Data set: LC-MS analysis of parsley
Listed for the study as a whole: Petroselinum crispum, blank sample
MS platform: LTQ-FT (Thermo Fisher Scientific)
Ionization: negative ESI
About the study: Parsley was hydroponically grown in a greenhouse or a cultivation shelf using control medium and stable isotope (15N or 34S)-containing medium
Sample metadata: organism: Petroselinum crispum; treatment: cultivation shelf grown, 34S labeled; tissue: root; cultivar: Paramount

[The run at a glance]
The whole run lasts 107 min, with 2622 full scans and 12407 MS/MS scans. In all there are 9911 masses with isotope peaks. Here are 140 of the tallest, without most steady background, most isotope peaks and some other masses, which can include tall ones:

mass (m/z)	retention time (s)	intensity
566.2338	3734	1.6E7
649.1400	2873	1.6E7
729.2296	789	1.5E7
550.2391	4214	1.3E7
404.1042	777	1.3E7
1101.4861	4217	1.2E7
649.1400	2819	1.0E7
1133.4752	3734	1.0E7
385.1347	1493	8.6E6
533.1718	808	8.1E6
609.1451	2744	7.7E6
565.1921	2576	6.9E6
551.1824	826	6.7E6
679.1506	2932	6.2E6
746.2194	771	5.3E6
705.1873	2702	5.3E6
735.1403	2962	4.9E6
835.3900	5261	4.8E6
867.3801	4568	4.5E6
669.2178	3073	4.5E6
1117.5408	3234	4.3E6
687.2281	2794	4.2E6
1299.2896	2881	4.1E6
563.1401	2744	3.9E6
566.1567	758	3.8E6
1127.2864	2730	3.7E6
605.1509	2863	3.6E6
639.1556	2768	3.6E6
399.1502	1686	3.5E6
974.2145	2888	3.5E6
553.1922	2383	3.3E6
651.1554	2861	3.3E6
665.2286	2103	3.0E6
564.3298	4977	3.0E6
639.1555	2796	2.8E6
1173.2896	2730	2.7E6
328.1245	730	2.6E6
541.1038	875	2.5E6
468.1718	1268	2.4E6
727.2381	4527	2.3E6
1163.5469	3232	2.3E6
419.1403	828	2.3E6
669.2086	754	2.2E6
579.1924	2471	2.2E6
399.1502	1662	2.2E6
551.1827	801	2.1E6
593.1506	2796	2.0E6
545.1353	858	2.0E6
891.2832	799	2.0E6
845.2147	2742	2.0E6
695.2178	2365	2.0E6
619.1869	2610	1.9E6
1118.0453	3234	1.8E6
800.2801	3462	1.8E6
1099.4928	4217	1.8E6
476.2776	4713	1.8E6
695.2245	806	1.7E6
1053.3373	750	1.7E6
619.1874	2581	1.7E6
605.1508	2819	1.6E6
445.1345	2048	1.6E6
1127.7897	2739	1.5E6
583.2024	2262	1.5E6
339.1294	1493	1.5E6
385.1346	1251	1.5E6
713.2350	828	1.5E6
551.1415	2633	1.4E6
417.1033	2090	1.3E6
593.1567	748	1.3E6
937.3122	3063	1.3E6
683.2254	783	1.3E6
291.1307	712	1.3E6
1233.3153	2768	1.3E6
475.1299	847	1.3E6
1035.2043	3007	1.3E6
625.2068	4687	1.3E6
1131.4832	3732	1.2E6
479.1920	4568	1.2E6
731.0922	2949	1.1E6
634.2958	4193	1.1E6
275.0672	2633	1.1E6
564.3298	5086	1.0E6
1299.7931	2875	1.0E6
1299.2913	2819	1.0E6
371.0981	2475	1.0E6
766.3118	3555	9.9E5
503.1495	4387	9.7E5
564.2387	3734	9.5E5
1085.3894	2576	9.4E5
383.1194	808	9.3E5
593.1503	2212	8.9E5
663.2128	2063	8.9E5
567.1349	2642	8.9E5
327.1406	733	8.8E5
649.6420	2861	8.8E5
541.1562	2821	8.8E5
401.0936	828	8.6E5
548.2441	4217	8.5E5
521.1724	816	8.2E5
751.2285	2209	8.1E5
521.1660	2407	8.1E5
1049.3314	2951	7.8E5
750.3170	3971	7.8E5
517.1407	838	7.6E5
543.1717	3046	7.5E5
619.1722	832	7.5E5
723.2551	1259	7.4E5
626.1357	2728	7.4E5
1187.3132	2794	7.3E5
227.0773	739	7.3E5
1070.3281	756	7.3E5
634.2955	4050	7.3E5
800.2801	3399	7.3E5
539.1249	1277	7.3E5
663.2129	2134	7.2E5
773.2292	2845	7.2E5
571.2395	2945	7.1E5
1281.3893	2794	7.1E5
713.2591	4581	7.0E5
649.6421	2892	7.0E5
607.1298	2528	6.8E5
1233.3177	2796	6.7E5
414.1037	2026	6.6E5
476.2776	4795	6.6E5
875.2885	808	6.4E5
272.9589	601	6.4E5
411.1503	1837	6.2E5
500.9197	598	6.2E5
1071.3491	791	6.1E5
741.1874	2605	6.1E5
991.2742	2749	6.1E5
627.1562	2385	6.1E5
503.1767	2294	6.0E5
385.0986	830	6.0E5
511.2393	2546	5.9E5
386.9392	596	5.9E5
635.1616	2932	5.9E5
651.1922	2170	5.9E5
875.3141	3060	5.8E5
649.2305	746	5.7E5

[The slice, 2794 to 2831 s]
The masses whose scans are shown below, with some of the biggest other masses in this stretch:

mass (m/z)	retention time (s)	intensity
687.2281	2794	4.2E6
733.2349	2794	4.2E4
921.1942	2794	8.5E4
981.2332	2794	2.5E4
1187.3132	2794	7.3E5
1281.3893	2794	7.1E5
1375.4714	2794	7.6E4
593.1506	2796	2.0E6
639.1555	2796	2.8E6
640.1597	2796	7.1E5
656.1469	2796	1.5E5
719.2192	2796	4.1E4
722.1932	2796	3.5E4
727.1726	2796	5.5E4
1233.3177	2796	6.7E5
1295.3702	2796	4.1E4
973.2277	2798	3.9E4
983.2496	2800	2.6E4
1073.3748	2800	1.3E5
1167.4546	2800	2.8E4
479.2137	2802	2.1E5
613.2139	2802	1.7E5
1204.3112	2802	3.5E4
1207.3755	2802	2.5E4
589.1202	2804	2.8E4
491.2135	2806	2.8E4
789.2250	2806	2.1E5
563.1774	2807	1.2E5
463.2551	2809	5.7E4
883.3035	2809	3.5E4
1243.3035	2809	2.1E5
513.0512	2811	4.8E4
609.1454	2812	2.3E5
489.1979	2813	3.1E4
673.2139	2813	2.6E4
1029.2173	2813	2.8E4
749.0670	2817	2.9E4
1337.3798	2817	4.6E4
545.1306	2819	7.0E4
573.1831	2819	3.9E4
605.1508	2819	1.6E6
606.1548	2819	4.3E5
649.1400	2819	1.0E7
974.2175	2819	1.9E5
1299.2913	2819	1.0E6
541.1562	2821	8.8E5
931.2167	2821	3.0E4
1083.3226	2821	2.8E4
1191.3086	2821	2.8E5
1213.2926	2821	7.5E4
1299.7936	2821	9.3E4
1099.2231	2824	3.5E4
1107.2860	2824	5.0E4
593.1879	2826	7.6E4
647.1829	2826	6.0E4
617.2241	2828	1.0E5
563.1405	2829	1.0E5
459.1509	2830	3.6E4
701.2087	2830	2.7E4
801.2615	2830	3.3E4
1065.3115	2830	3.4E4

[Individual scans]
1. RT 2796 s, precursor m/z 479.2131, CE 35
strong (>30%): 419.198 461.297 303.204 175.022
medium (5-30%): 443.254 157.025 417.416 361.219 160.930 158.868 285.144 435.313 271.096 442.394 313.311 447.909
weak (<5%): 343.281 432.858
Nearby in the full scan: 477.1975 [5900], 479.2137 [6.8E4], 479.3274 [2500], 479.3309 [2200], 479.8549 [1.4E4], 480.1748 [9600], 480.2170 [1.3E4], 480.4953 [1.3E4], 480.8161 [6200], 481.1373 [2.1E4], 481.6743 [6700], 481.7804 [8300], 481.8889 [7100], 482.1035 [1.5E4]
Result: Ion formula C21H35O12-; adduct and structure open. A better scan would help confirm this. Some main peaks are unassigned, so the spectrum may be mixed.

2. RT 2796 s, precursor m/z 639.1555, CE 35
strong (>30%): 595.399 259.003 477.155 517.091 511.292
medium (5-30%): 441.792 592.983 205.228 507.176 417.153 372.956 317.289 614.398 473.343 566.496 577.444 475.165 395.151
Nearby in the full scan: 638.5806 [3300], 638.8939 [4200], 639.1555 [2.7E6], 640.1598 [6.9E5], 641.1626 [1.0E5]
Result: Ion formula probably C28H31O17-. This ion alone may not settle the call. Some main peaks are unassigned, so the spectrum may be mixed.

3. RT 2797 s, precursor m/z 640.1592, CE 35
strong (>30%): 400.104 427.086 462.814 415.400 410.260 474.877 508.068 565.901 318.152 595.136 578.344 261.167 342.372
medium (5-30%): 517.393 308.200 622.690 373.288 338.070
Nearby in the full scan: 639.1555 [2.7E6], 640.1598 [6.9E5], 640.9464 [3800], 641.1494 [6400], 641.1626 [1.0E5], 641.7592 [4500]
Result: Ion formula probably C28H31O17-. What was isolated is the M+1 isotope of that ion.

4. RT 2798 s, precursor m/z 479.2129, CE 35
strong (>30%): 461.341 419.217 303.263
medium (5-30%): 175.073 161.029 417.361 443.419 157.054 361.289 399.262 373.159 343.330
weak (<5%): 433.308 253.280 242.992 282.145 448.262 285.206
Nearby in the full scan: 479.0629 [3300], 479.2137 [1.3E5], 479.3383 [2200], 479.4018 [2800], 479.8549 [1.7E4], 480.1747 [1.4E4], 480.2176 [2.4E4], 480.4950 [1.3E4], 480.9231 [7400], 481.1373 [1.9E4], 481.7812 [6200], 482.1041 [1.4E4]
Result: Ion formula C21H35O12-; adduct and structure open. A better scan would help confirm this. Some main peaks are unassigned, so the spectrum may be mixed.

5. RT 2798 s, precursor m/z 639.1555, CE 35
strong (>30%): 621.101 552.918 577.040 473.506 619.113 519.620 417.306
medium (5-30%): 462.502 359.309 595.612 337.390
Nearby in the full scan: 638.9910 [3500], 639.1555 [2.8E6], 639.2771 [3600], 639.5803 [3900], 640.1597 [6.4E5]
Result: Ion formula probably C28H31O17-. This ion alone may not settle the call. Some main peaks are unassigned, so the spectrum may be mixed.

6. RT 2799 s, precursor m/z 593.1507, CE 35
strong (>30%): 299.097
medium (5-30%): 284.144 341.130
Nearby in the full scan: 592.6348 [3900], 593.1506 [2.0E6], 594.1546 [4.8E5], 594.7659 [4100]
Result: Appears at about the same time as scan 2, and the two masses fit one molecule, C27H30O15, as [M+HCOO]- there and [M-H]- here. So this ion is probably C27H29O15-.
Peak assignments:
299.097: C10H19O10-

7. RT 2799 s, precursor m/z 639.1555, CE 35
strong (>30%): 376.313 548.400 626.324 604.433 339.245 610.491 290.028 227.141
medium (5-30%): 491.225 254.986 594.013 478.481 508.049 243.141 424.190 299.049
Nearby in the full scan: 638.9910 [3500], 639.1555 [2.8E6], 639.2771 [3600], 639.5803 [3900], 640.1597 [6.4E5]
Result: Ion formula probably C28H31O17-. This ion alone may not settle the call. Some main peaks are unassigned, so the spectrum may be mixed.

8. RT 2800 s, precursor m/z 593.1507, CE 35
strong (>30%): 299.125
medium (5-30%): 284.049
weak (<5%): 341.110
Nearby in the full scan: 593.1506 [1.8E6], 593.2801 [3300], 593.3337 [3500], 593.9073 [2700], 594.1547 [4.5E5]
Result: Appears at about the same time as scan 2, and together they fit one molecule, C27H30O15, as [M+HCOO]- there and [M-H]- here. The ion is then C27H29O15-.

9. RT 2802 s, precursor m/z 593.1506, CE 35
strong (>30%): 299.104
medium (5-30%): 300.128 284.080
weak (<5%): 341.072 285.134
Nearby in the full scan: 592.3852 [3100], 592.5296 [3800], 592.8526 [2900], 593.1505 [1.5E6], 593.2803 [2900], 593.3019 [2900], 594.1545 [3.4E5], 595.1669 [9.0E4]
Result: Comes out with scan 2, and together they fit one molecule, C27H30O15, as [M+HCOO]- there and [M-H]- here. So this ion is probably C27H29O15-.

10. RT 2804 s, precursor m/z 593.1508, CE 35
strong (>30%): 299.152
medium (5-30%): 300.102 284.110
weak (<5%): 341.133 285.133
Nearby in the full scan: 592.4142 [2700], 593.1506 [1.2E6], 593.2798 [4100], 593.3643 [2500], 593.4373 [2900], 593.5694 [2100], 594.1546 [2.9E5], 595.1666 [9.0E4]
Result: Comes out with scan 2, and together they fit one molecule, C27H30O15, as [M+HCOO]- there and [M-H]- here. The ion is then C27H29O15-.

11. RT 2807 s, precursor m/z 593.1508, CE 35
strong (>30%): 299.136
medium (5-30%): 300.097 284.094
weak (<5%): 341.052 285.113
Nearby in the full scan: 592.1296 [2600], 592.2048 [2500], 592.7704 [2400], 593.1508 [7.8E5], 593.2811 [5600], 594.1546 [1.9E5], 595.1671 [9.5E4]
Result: Elutes with scan 2, and together they fit one molecule, C27H30O15, as [M+HCOO]- there and [M-H]- here. The ion is then C27H29O15-.

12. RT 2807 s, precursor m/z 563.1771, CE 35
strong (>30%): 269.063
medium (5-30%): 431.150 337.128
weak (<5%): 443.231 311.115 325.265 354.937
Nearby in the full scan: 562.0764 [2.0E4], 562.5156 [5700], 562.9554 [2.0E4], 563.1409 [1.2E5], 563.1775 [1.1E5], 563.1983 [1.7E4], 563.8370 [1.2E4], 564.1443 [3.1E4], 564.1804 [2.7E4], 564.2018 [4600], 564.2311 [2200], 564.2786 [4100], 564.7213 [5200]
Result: Ion formula probably C27H31O13-. The spectrum may be mixed.

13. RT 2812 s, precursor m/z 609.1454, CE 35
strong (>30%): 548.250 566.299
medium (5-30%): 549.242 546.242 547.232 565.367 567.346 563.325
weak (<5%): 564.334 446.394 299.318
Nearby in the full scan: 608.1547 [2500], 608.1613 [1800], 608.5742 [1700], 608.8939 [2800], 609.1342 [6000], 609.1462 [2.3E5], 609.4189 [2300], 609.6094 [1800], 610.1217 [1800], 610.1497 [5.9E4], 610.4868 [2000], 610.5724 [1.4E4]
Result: Ion formula probably C27H29O16-. Some main peaks are unassigned, so the spectrum may be mixed.

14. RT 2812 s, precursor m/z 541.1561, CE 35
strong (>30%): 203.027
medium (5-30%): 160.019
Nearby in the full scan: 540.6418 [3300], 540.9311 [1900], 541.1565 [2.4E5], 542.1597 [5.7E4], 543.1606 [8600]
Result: Ion formula probably C24H29O14-. A better scan would help confirm this. Some main peaks are unassigned, so the spectrum may be mixed.

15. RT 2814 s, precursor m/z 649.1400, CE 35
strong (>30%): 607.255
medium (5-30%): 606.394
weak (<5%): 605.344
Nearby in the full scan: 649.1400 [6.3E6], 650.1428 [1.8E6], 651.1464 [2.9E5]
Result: Ion formula probably C29H29O17-. A better scan would help confirm this. Some main peaks are unassigned, so the spectrum may be mixed.

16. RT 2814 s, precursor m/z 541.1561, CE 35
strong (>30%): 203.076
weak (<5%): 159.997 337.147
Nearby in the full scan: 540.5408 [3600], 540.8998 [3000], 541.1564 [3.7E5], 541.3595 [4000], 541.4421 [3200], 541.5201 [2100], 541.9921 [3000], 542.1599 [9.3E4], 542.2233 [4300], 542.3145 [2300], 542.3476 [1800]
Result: Ion formula probably C24H29O14-. A better scan would help confirm this. Some main peaks are unassigned, so the spectrum may be mixed.

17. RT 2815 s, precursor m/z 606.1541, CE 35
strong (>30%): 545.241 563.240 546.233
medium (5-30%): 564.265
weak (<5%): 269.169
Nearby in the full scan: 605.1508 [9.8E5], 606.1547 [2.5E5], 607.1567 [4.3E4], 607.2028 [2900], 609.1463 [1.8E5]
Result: Ion formula C28H29O15-; adduct and structure open. What was isolated is the M+1 isotope of that ion.

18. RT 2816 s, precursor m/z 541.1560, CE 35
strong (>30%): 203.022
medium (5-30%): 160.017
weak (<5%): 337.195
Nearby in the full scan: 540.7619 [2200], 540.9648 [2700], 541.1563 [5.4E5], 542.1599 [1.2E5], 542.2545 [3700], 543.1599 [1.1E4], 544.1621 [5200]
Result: Ion formula probably C24H29O14-. A better scan would help confirm this. Some main peaks are unassigned, so the spectrum may be mixed.

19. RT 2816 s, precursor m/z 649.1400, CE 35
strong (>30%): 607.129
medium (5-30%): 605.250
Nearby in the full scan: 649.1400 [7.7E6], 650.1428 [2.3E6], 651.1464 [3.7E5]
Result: Ion formula probably C29H29O17-. Estimated probability 0.64.
Peak assignments:
607.129: C27H27O16-

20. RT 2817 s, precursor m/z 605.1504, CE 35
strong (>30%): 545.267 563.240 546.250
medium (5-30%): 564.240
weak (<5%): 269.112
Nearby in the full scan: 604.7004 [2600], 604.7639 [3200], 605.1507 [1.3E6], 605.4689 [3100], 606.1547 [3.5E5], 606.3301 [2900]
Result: Ion formula C28H29O15-; adduct and structure open. A better scan would help confirm this. Some main peaks are unassigned, so the spectrum may be mixed.

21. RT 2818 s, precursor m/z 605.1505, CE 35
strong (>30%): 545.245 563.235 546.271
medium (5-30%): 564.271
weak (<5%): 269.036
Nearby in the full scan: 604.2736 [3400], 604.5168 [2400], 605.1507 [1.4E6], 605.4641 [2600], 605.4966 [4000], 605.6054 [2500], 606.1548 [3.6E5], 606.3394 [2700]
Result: Ion formula C28H29O15-; adduct and structure open. A better scan would help confirm this. Some main peaks are unassigned, so the spectrum may be mixed.

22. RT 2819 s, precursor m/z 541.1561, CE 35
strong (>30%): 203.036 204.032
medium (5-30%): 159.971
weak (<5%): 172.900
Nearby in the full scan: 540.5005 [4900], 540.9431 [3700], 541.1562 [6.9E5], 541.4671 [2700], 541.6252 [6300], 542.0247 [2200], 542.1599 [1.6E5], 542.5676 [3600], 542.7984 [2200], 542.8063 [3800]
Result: Ion formula probably C24H29O14-. A better scan would help confirm this. Estimated probability 0.81.
Peak assignments:
203.036: C11H7O4-

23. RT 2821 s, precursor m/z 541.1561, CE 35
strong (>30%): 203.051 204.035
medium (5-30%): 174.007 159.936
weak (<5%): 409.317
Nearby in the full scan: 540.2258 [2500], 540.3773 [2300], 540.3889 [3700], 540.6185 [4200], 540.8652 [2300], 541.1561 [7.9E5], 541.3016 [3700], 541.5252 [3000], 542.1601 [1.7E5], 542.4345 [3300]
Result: Ion formula probably C24H29O14-. A better scan would help confirm this. Estimated probability 0.81.

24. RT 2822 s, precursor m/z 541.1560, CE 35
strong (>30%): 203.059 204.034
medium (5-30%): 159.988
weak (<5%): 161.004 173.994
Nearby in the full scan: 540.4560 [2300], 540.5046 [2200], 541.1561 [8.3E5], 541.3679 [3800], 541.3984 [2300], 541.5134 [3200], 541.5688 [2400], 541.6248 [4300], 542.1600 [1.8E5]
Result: Ion formula probably C24H29O14-. A better scan would help confirm this. Some main peaks are unassigned, so the spectrum may be mixed.

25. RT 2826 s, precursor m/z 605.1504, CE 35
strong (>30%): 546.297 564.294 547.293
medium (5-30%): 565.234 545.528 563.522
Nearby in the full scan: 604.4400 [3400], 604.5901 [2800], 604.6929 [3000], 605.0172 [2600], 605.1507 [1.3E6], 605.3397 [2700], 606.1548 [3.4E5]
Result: Ion formula probably C28H29O15-. Some main peaks are unassigned, so the spectrum may be mixed.

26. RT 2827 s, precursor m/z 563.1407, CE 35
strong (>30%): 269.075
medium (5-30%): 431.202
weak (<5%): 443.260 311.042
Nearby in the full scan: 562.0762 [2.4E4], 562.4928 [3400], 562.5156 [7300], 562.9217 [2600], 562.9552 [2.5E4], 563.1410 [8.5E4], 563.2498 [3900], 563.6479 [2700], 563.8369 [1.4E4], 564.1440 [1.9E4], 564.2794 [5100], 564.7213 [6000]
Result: Ion formula C26H27O14-; adduct and structure open. A better scan would help confirm this. Some main peaks are unassigned, so the spectrum may be mixed.

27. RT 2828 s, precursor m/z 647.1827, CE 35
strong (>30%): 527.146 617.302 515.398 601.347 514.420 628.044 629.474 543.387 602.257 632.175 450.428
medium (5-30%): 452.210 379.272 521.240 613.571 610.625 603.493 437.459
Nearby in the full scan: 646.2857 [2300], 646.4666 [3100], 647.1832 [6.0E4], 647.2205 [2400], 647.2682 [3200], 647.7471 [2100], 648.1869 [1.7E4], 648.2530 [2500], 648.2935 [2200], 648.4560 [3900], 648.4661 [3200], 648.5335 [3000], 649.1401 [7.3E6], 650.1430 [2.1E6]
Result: Ion formula probably C27H35O18-. Some main peaks are unassigned, so the spectrum may be mixed.

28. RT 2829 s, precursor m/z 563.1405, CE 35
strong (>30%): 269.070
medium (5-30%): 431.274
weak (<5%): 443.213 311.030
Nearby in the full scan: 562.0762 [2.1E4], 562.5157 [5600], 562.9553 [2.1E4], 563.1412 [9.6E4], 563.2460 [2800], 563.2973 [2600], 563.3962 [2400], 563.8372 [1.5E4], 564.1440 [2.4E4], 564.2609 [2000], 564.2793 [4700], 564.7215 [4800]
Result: Ion formula probably C26H27O14-. A better scan would help confirm this. Some main peaks are unassigned, so the spectrum may be mixed.

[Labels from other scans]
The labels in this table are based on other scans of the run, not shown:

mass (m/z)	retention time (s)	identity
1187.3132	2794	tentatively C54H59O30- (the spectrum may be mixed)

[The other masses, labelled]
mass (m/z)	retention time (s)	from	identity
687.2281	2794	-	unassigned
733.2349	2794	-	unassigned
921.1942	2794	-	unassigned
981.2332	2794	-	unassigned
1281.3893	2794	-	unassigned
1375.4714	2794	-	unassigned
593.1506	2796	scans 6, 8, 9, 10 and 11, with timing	probably [M-H]- of the molecule that gives 639.1555 (tentatively C27H30O15)
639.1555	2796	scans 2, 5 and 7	tentatively C28H31O17- (the spectrum may be mixed), which with 593.1506 and 656.1469 fits [M+HCOO]- of C27H30O15
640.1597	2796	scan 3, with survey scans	probably an isotope peak of 639.1555
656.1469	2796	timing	probably [M+NO3]- of the molecule that gives 639.1555 (tentatively C27H30O15)
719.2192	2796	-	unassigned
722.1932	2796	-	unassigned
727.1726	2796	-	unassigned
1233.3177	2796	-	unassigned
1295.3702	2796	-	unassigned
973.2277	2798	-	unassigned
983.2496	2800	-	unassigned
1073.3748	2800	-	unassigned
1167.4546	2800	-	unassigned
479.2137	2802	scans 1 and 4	probably C21H35O12- (the spectrum may be mixed)
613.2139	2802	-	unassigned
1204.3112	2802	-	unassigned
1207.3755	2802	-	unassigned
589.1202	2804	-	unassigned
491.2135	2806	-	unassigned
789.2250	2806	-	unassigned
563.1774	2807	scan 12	tentatively C27H31O13- (the spectrum may be mixed)
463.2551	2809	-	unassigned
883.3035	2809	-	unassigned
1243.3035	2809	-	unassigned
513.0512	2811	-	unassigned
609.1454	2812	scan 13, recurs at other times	tentatively C27H29O16- (the spectrum may be mixed) (perhaps background, or a peak's tail)
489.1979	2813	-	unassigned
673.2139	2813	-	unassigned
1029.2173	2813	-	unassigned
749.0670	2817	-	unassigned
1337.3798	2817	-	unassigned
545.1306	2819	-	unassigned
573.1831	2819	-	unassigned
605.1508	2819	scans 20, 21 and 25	probably C28H29O15- (the spectrum may be mixed)
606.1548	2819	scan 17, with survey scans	probably an isotope peak of 605.1508
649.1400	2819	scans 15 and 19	tentatively C29H29O17- (the spectrum may be mixed)
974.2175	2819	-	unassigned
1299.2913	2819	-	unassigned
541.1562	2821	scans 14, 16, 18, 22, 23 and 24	tentatively C24H29O14- (the spectrum may be mixed)
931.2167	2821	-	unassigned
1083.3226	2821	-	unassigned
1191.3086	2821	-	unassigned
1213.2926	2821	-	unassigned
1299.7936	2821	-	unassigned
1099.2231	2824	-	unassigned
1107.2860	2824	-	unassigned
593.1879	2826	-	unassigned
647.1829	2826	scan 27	tentatively C27H35O18- (the spectrum may be mixed)
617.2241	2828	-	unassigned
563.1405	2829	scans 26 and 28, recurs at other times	probably C26H27O14- (the spectrum may be mixed) (perhaps background, or a peak's tail)
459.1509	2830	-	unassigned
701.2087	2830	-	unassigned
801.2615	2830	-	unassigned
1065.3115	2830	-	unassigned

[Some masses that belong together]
- At 2796 s, 3 masses probably come from one molecule, C27H30O15: 639.1555 [M+HCOO]-, 593.1506 [M-H]- and 656.1469 [M+NO3]-.